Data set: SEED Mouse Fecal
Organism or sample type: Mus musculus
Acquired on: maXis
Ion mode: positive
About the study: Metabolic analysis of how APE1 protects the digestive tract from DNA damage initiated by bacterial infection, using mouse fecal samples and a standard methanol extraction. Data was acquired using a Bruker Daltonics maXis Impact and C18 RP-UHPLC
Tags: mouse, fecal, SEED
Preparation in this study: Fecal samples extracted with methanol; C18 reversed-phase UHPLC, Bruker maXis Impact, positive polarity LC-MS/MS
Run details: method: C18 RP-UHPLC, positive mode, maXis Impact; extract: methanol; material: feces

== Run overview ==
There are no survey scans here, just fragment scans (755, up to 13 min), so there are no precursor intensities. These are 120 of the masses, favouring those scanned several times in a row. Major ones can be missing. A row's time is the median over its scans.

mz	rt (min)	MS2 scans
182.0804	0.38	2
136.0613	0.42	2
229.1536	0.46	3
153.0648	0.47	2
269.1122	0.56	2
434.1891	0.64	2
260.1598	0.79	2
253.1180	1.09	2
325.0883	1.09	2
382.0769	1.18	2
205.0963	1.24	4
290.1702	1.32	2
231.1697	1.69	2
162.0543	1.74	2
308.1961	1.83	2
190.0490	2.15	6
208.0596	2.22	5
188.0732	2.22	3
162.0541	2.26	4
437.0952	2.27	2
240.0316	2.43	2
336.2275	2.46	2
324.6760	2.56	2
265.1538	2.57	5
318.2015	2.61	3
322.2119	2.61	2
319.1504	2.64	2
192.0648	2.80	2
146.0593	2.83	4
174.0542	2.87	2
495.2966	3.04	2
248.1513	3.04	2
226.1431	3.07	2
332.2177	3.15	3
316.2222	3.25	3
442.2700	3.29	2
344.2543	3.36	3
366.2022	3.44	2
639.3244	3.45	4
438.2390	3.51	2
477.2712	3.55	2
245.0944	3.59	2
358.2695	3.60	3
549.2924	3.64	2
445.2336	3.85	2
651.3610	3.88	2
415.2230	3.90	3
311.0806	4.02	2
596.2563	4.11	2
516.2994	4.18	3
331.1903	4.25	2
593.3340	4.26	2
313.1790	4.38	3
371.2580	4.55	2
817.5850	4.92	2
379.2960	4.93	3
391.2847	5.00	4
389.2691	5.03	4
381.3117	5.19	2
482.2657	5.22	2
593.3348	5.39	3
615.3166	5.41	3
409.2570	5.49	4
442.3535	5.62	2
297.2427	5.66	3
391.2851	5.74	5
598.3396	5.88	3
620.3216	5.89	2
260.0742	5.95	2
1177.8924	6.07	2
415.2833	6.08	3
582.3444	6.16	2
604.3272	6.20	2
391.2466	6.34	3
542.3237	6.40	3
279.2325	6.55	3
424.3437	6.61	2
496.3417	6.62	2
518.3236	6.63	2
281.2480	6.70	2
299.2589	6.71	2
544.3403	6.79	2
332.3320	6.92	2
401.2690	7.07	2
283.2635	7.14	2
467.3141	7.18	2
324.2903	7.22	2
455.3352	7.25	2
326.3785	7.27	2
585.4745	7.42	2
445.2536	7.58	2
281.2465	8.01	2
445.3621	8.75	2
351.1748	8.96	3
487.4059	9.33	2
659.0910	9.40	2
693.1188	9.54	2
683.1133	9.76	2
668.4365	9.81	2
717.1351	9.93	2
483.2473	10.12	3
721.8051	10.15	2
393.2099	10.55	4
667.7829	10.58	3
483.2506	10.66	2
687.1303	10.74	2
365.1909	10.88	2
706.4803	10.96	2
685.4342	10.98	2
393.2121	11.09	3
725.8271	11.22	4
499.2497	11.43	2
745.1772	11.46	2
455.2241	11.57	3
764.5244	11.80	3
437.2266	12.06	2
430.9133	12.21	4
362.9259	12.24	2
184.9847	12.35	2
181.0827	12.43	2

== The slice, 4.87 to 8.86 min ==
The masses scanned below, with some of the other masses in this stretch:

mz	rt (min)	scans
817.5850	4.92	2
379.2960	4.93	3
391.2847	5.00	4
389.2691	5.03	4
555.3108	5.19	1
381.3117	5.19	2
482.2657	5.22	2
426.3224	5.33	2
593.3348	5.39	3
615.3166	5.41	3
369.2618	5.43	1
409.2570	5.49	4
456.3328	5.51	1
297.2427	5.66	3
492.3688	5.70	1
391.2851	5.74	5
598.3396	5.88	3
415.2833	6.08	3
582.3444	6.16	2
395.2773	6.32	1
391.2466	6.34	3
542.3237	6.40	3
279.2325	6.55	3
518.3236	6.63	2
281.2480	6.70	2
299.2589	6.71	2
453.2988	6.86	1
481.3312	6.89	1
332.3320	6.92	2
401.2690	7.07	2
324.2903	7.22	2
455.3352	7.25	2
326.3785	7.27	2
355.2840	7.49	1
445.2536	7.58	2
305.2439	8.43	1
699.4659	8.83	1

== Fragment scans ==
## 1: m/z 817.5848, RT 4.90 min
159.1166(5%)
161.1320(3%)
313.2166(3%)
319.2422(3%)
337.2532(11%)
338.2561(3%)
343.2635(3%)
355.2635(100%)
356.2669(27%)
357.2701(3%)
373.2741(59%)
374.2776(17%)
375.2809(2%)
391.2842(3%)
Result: Ion formula C48H81O10+; adduct and structure open. Class: Steroids and steroid derivatives.
Annotated peaks:
159.1166: C12H15+
337.2532: C24H33O+
355.2635: C24H35O2+
373.2741: C24H37O3+

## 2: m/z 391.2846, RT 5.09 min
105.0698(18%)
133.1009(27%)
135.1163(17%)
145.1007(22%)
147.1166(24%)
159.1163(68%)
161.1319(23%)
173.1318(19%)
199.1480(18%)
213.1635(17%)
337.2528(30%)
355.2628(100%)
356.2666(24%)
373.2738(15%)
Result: Likely formula C24H38O4 ([M+H]+, ion C24H39O4+). Class: Steroids and steroid derivatives.
Annotated peaks:
105.0698: C8H9+
133.1009: C10H13+
135.1163: C10H15+
145.1007: C11H13+
147.1166: C11H15+
159.1163: C12H15+
161.1319: C12H17+
173.1318: C13H17+
199.1480: C15H19+
213.1635: C16H21+
337.2528: C24H33O+ (loss of 3 H2O)
355.2628: C24H35O2+ (loss of 2 H2O)
373.2738: C24H37O3+ (loss of H2O)
Candidates, with the chance of each:
CC(CCC(=O)O)C1CCC2C3CC(=O)C4CC(O)CCC4(C)C3CCC12C as [M+H]+ (16%)
3beta,7beta-Dihydroxychol-5-en-24-oic Acid, CC(CCC(=O)O)C1CCC2C3C(O)C=C4CC(O)CCC4(C)C3CCC12C as [M+H]+ (6%)
Muricholic acid, CC(CCC(=O)O)C1CCC2C3C(O)C(O)C4CC(O)CCC4(C)C3CCC12C as [M+H-H2O]+ (4%)
12alpha-hydroxy-3-oxo-5beta-cholan-24-oate, CC(CCC(=O)O)C1CCC2C3CCC4CC(=O)CCC4(C)C3CC(O)C12C as [M+H]+ (4%)
not listed (70%)

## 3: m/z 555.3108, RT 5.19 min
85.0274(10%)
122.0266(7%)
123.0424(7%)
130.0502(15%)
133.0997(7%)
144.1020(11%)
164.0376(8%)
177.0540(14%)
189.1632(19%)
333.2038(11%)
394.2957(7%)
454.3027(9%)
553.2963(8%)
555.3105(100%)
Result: No confident match or formula.

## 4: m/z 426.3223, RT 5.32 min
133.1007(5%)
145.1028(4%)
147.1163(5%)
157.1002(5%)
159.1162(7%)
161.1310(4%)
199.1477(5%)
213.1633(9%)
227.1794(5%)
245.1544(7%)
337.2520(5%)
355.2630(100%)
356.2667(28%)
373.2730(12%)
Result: Formula C24H40O5, ion [M+NH4]+. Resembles cholic acid (CC(CCC(=O)O)C1CCC2C3C(O)CC4CC(O)CCC4(C)C3CC(O)C12C) but not peak for peak; possibly an isomer. Compound class: Steroids and steroid derivatives.
Annotated peaks:
133.1007: C10H13+
147.1163: C11H15+
157.1002: C12H13+
159.1162: C12H15+
161.1310: C12H17+
199.1477: C15H19+
213.1633: C16H21+
227.1794: C17H23+
337.2520: C24H33O+
355.2630: C24H35O2+
373.2730: C24H37O3+ (loss of 2 H2O + NH3)

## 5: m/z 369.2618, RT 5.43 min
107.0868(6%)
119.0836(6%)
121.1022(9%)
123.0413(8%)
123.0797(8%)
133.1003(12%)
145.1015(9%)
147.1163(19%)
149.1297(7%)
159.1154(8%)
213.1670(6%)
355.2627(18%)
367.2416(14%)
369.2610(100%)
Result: Ion formula C21H37O5+; adduct and structure open. This scan alone may not settle the call.

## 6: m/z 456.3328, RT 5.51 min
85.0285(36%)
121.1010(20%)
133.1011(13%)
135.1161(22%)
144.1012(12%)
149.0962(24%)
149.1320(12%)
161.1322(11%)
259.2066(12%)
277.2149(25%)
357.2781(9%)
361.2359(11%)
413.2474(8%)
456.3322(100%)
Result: Lipid: CAR 18:2;O2 (C25H45NO6, [M+H]+).
Annotated peaks:
85.0285: C4H5O2+
121.1010: C9H13+
133.1011: C10H13+
135.1161: C10H15+
144.1012: C7H14NO2+
149.0962: C10H13O+
149.1320: C11H17+
161.1322: C12H17+
277.2149: C18H29O2+
357.2781: C24H37O2+
361.2359: C22H33O4+
456.3322: precursor

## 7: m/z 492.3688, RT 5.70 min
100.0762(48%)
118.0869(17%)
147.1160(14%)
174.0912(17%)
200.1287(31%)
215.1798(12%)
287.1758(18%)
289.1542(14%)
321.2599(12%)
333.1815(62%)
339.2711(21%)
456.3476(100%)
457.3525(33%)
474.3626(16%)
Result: Tentatively Val-UDCA, CC(C)C(NC(=O)CCC(C)C1CCC2C3C(O)CC4CC(O)CCC4(C)C3CCC12C)C(=O)O or a related isomer (C29H49NO5, [M+H]+). Class: Steroids and steroid derivatives.
Annotated peaks:
100.0762: C5H10NO+
118.0869: C5H12NO2+
147.1160: C11H15+
174.0912: C11H12NO+
200.1287: C10H18NO3+
215.1798: C16H23+
321.2599: C17H37O5+
456.3476: C29H46NO3+ (loss of 2 H2O)

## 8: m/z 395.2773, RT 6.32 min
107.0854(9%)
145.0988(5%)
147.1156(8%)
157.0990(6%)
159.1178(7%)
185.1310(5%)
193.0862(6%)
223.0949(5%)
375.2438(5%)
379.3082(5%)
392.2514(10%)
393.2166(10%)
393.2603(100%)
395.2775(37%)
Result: Formula candidates: C23H39O5+ 0.26. Low-mass fragments fit 107.0854 C8H11+.

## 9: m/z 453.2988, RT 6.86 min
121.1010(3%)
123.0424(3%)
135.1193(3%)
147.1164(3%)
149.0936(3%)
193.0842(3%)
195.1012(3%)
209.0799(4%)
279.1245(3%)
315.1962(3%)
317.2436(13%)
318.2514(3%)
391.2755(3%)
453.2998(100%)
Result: Low-mass fragments fit 147.1164 C11H15+, 121.1010 C9H13+.

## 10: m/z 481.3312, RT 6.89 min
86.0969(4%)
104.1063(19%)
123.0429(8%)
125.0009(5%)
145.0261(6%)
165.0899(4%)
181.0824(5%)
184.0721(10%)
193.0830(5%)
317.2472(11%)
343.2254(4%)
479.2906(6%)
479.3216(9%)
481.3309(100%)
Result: Low-mass fragments fit 104.1063 C5H14NO+, 86.0969 C5H12N+. Often a marker: 104.1063 (choline); isomers are possible.

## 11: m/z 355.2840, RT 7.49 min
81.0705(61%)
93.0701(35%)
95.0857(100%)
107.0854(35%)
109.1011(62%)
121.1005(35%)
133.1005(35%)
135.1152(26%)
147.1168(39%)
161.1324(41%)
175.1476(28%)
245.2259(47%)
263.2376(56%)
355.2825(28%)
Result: Likely formula C21H38O4 ([M+H]+, ion C21H39O4+).
Annotated peaks:
81.0705: C6H9+
93.0701: C7H9+
95.0857: C7H11+
107.0854: C8H11+
109.1011: C8H13+
121.1005: C9H13+
133.1005: C10H13+
135.1152: C10H15+
147.1168: C11H15+
161.1324: C12H17+
175.1476: C13H19+
245.2259: C18H29+
263.2376: C18H31O+ (loss of C3H8O3)
355.2825: precursor

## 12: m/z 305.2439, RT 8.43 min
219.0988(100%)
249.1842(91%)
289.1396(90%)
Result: Ion formula C18H34NaO2+; adduct and structure open. This ion alone may not settle the call.

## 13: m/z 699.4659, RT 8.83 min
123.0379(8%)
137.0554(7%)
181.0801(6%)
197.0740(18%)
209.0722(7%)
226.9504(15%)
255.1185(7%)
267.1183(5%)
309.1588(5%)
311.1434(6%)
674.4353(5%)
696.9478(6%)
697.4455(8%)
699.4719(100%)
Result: No annotation.

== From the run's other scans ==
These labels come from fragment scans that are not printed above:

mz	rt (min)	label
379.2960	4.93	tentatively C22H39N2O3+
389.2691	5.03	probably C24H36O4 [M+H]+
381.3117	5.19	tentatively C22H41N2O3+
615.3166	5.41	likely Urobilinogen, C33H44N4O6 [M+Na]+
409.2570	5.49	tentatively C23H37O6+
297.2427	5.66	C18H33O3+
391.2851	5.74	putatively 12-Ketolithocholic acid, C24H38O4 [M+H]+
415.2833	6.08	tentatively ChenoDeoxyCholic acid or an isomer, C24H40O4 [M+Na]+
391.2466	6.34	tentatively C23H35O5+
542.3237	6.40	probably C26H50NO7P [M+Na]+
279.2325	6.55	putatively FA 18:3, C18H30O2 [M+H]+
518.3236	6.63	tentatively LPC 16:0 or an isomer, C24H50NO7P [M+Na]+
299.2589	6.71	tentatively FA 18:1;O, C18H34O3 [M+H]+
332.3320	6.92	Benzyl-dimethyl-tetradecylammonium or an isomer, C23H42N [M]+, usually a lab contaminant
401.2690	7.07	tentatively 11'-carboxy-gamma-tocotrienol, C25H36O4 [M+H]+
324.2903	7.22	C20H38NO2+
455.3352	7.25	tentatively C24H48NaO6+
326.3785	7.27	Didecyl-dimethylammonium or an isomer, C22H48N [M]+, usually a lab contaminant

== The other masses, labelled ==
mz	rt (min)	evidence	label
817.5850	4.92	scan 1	C48H81O10+
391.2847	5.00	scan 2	probably C24H38O4 [M+H]+
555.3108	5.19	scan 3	not assigned
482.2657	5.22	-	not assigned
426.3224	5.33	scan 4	tentatively cholic acid or an isomer, C24H40O5 [M+NH4]+
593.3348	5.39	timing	probably [M+H]+ of the molecule that gives 615.3166 (likely Urobilinogen)
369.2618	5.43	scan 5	probably C21H37O5+
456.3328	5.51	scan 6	CAR 18:2;O2, C25H45NO6 [M+H]+
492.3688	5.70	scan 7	tentatively Val-UDCA or an isomer, C29H49NO5 [M+H]+
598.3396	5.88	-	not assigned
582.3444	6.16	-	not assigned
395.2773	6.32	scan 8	not assigned
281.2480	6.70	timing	probably [M+H-H2O]+ of the molecule that gives 299.2589 (tentatively FA 18:1;O)
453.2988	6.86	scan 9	not assigned
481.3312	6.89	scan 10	not assigned
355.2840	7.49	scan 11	probably C21H38O4 [M+H]+
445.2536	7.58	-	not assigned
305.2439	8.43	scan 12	probably C18H34NaO2+
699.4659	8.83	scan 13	not assigned

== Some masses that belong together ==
- At 5.41 min, 2 masses probably come from one molecule, likely Urobilinogen (C33H44N4O6): 615.3166 [M+Na]+ and 593.3348 [M+H]+.
- At 6.71 min, 2 masses probably come from one molecule, tentatively FA 18:1;O (C18H34O3): 299.2589 [M+H]+ and 281.2480 [M+H-H2O]+.